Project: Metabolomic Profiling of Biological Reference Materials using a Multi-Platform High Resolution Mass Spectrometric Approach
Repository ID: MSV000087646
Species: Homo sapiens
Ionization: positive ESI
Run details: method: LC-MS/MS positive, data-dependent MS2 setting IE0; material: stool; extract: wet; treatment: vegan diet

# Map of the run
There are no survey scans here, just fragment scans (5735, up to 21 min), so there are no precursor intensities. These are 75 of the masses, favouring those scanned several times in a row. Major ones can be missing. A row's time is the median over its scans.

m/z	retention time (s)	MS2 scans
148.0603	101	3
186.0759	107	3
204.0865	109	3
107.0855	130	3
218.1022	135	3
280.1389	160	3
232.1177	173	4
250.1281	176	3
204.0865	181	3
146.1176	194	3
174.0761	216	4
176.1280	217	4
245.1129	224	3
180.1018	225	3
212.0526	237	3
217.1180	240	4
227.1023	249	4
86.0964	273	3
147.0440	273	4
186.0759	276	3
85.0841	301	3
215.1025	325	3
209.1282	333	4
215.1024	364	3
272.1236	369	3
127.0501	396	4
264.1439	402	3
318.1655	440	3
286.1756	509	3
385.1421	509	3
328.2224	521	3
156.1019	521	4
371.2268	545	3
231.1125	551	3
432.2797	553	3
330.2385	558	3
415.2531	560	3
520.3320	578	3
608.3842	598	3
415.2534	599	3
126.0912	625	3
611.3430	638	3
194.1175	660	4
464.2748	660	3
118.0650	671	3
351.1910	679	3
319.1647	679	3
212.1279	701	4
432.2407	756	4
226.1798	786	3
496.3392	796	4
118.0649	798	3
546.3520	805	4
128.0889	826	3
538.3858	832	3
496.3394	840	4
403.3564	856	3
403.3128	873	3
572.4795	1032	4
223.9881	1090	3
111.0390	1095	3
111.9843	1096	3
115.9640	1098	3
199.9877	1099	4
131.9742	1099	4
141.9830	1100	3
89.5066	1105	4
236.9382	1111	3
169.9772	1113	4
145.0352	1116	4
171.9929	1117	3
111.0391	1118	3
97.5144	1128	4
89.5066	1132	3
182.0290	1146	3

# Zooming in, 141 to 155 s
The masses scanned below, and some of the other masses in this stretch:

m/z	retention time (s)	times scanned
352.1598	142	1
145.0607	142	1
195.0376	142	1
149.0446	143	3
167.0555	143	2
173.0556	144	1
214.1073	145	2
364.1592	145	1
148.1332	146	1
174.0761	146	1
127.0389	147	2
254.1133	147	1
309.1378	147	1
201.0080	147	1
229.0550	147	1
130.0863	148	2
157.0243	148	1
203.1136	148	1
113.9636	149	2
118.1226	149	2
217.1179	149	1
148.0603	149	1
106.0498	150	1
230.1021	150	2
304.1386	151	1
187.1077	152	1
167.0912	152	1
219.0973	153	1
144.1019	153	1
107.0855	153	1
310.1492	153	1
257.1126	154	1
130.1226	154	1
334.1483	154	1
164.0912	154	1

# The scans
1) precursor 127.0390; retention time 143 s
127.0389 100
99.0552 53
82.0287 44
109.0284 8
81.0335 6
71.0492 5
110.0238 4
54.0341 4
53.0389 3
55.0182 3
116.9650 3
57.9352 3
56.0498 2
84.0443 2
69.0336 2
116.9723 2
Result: Composition C6H7O3+; not identified further.

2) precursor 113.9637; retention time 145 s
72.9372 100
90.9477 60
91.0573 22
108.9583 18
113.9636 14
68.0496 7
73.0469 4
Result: Likely iron adduct ion: FeC2H4NO+. Estimated probability 0.97.

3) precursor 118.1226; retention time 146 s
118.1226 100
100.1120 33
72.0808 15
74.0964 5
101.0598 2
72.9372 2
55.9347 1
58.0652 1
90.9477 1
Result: Ion C6H16NO+, likely [M+H]+ of C6H15NO; structure open. Estimated probability 0.95.
Peaks: m/z 72.0808 C4H10N+ (loss of C2H6O) | m/z 74.0964 C4H12N+ (loss of C2H4O) | m/z 100.1120 C6H14N+ (loss of H2O) | m/z 118.1226 precursor
Structure candidates for C6H15NO [M+H]+, most likely first: N,N-Diethylethanolamine, CCN(CC)CCO (36%) | 3-(ethylamino)butan-2-ol, CCNC(C)C(C)O (7%) | other (57%)

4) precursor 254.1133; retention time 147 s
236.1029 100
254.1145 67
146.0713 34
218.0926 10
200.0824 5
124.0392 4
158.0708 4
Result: Ion C11H16N3O4+, likely [M+H]+ of C11H15N3O4; structure open. Estimated probability 0.90.
Peaks: m/z 124.0392 C6H6NO2+ (loss of C5H10N2O2) | m/z 146.0713 C8H8N3+ (loss of C3H8O4) | m/z 200.0824 C11H10N3O+ (loss of 3 H2O) | m/z 218.0926 C11H12N3O2+ (loss of 2 H2O) | m/z 236.1029 C11H14N3O3+ (loss of H2O) | m/z 254.1145 precursor
Structure candidates for C11H15N3O4 [M+H]+, most likely first: 6-(pyridin-2-yldiazenyl)hex-5-ene-1,2,3,4-tetrol, OCC(O)C(O)C(O)C=CN=Nc1ccccn1 (16%) | OCC(O)C(O)C(O)c1cnc(-c2ccc[nH]2)[nH]1 (in silico) (3%) | other (81%)

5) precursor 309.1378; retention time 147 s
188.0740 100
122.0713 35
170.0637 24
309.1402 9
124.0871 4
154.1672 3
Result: Likely Cc1ncc(C[n+]2c(CCO)sc(CCO)c2C)c(N)n1 (C14H21N4O2S, [M]+). Estimated probability 0.74. Class: Diazines.
Peaks: m/z 122.0713 C6H8N3+ (piece *Cc1cnc(C)nc1N) | m/z 124.0871 C6H10N3+ (piece *Cc1cnc(C)nc1N) | m/z 170.0637 C8H12NOS+ (loss of C6H9N3O) | m/z 188.0740 C8H14NO2S+ (loss of C6H7N3) | m/z 309.1402 precursor
Structure candidates for C14H21N4O2S [M]+, most likely first: Cc1ncc(C[n+]2c(CCO)sc(CCO)c2C)c(N)n1 (74%) | other (26%)

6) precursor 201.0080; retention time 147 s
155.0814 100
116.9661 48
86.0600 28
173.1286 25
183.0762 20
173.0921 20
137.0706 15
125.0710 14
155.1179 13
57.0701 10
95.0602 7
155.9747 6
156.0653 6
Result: No formula scored well. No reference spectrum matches.

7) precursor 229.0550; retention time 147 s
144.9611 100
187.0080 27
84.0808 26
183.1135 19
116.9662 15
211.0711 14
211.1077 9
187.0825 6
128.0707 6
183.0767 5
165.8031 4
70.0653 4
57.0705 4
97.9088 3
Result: Mass differences fit C3H6 to 187.0080. No formula scored well. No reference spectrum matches.

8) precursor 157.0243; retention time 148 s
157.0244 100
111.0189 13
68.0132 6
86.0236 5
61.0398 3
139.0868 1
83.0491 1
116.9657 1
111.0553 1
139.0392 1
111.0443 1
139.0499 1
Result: Ion C5H5N2O4+, likely [M+H]+ of C5H4N2O4; structure open. Estimated probability 1.00. Class: Diazines.
Peaks: m/z 68.0132 C3H2NO+ (loss of C2H3NO3) | m/z 86.0236 C3H4NO2+ (loss of C2HNO2) | m/z 111.0189 C4H3N2O2+ (loss of CH2O2) | m/z 157.0244 precursor
Structure candidates for C5H4N2O4 [M+H]+, most likely first: Orotic acid, O=C(O)c1cc(O)nc(O)n1 (36%) | 5-hydroxy-6-oxo-1H-pyrimidine-2-carboxylic acid, O=C(O)c1ncc(O)c(=O)[nH]1 (7%) | 4,6-dioxo-1H-pyrimidine-2-carboxylic acid, O=C1CC(=O)NC(C(=O)O)=N1 (in silico) (3%) | other (54%)

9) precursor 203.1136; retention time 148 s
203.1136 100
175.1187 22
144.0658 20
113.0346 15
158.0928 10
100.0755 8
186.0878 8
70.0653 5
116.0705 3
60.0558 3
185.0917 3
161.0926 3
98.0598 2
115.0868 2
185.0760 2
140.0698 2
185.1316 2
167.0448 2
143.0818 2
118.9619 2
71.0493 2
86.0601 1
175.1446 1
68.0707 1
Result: Composition C7H15N4O3+; not identified further. Estimated probability 1.00. Class: Carboxylic acids and derivatives.
Peaks: m/z 70.0653 C4H8N+ (loss of C3H7N3O3) | m/z 71.0493 C4H7O+ (loss of C3H8N4O2) | m/z 86.0601 C4H8NO+ (loss of C3H7N3O2) | m/z 98.0598 C5H8NO+ (loss of C2H7N3O2) | m/z 100.0755 C5H10NO+ (loss of C2H5N3O2) | m/z 113.0346 C4H5N2O2+ (loss of C3H10N2O) | m/z 115.0868 C5H11N2O+ (loss of C2H4N2O2) | m/z 116.0705 C5H10NO2+ (loss of C2H5N3O) | m/z 143.0818 C6H11N2O2+ (loss of CH4N2O) | m/z 144.0658 C6H10NO3+ (loss of CH5N3) | m/z 158.0928 C6H12N3O2+ (loss of CH3NO) | m/z 161.0926 C6H13N2O3+ (loss of CH2N2) | m/z 175.1187 C6H15N4O2+ (loss of CO) | m/z 186.0878 C7H12N3O3+ (loss of NH3) | m/z 203.1136 precursor

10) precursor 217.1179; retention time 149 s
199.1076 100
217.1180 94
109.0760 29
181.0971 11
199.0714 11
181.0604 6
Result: Ion C9H17N2O4+, likely [M+H]+ of C9H16N2O4; structure open. Estimated probability 0.85.
Peaks: m/z 109.0760 C6H9N2+ (loss of C3H8O4) | m/z 181.0971 C9H13N2O2+ (loss of 2 H2O) | m/z 199.1076 C9H15N2O3+ (loss of H2O) | m/z 217.1180 precursor

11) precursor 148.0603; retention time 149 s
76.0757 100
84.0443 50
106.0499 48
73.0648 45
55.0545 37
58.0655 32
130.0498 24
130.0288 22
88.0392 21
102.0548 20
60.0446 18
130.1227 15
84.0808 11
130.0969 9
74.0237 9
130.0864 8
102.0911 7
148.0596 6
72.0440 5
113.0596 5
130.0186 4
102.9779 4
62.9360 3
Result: Composition C5H10NO4+; not identified further. Possibly formed in the source. Estimated probability 1.00.
Peaks: m/z 55.0545 C4H7+ (loss of CH3NO4) | m/z 58.0655 C3H8N+ (loss of C2H2O4) | m/z 60.0446 C2H6NO+ (loss of C3H4O3) | m/z 72.0440 C3H6NO+ (loss of C2H4O3) | m/z 73.0648 C4H9O+ (loss of CHNO3) | m/z 74.0237 C2H4NO2+ (loss of C3H6O2) | m/z 76.0757 C3H10NO+ (loss of C2O3) | m/z 84.0443 C4H6NO+ (loss of CH2O2 + H2O) | m/z 88.0392 C3H6NO2+ (loss of C2H4O2) | m/z 102.0548 C4H8NO2+ (loss of CH2O2) | m/z 106.0499 C3H8NO3+ (loss of C2H2O) | m/z 130.0498 C5H8NO3+ (loss of H2O) | m/z 148.0596 precursor

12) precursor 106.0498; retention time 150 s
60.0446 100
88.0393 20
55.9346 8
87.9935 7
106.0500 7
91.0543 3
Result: Ion C3H8NO3+, likely [M+H]+ of C3H7NO3; structure open. Estimated probability 0.97. Class: Carboxylic acids and derivatives.
Peaks: m/z 60.0446 C2H6NO+ (loss of CH2O2) | m/z 88.0393 C3H6NO2+ (loss of H2O) | m/z 106.0500 precursor
Structure candidates for C3H7NO3 [M+H]+, most likely first: SERINE, NC(CO)C(=O)O (41%) | other (59%)

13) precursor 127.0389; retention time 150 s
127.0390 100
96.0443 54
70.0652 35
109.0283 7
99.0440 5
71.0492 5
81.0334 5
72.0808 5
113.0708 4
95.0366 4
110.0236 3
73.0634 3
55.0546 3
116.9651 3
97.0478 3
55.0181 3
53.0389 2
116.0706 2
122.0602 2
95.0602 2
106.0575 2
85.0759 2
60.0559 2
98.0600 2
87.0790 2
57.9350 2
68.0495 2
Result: Mass differences fit H2O to 109.0283. By mass alone: 109.0283 C6H5O2+, 99.0440 C5H7O2+, 81.0334 C5H5O+, 71.0492 C4H7O+, 55.0546 C4H7+. No formula scored well. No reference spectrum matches.

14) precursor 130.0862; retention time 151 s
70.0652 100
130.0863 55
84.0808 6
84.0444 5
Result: Composition C6H12NO2+; not identified further. Estimated probability 1.00.
Peaks: m/z 70.0652 C4H8N+ (loss of C2H4O2) | m/z 84.0444 C4H6NO+ (loss of C2H6O) | m/z 84.0808 C5H10N+ (loss of CH2O2) | m/z 130.0863 precursor
Structure candidates for C6H11NO2 [M+H]+, most likely first: O=C(O)CC1CCCN1 (11%) | other (89%)

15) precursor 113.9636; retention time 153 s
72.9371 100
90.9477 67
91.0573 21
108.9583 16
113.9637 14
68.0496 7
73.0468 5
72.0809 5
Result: Likely iron adduct ion: FeC2H4NO+. Estimated probability 0.97.

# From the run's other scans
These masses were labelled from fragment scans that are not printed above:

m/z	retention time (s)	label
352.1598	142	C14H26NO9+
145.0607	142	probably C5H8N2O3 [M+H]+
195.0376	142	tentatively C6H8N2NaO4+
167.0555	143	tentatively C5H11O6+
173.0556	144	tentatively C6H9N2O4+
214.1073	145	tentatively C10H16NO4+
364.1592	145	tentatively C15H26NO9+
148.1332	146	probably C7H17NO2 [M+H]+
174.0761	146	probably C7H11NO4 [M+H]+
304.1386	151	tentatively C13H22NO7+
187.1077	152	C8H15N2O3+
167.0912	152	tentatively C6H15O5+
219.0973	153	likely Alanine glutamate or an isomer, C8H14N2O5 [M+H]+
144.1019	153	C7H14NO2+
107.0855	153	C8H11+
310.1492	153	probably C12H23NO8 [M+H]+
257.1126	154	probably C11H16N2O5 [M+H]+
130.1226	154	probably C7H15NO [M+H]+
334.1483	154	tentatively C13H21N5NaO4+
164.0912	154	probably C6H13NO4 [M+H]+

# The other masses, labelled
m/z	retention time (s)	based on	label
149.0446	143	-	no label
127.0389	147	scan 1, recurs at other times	probably C6H7O3+ (perhaps background, or a peak's tail)
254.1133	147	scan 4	probably C11H15N3O4 [M+H]+
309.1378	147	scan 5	likely Cc1ncc(C[n+]2c(CCO)sc(CCO)c2C)c(N)n1, C14H21N4O2S [M]+
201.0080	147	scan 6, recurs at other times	no label (perhaps background, or a peak's tail)
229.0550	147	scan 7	no label
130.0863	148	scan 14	C6H12NO2+
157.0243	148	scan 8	probably C5H4N2O4 [M+H]+
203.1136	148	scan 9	C7H15N4O3+
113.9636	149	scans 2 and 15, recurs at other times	probably an iron adduct ion (perhaps background, or a peak's tail)
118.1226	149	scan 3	probably C6H15NO [M+H]+
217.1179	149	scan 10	probably C9H16N2O4 [M+H]+
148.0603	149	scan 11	C5H10NO4+
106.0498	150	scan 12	probably C3H7NO3 [M+H]+
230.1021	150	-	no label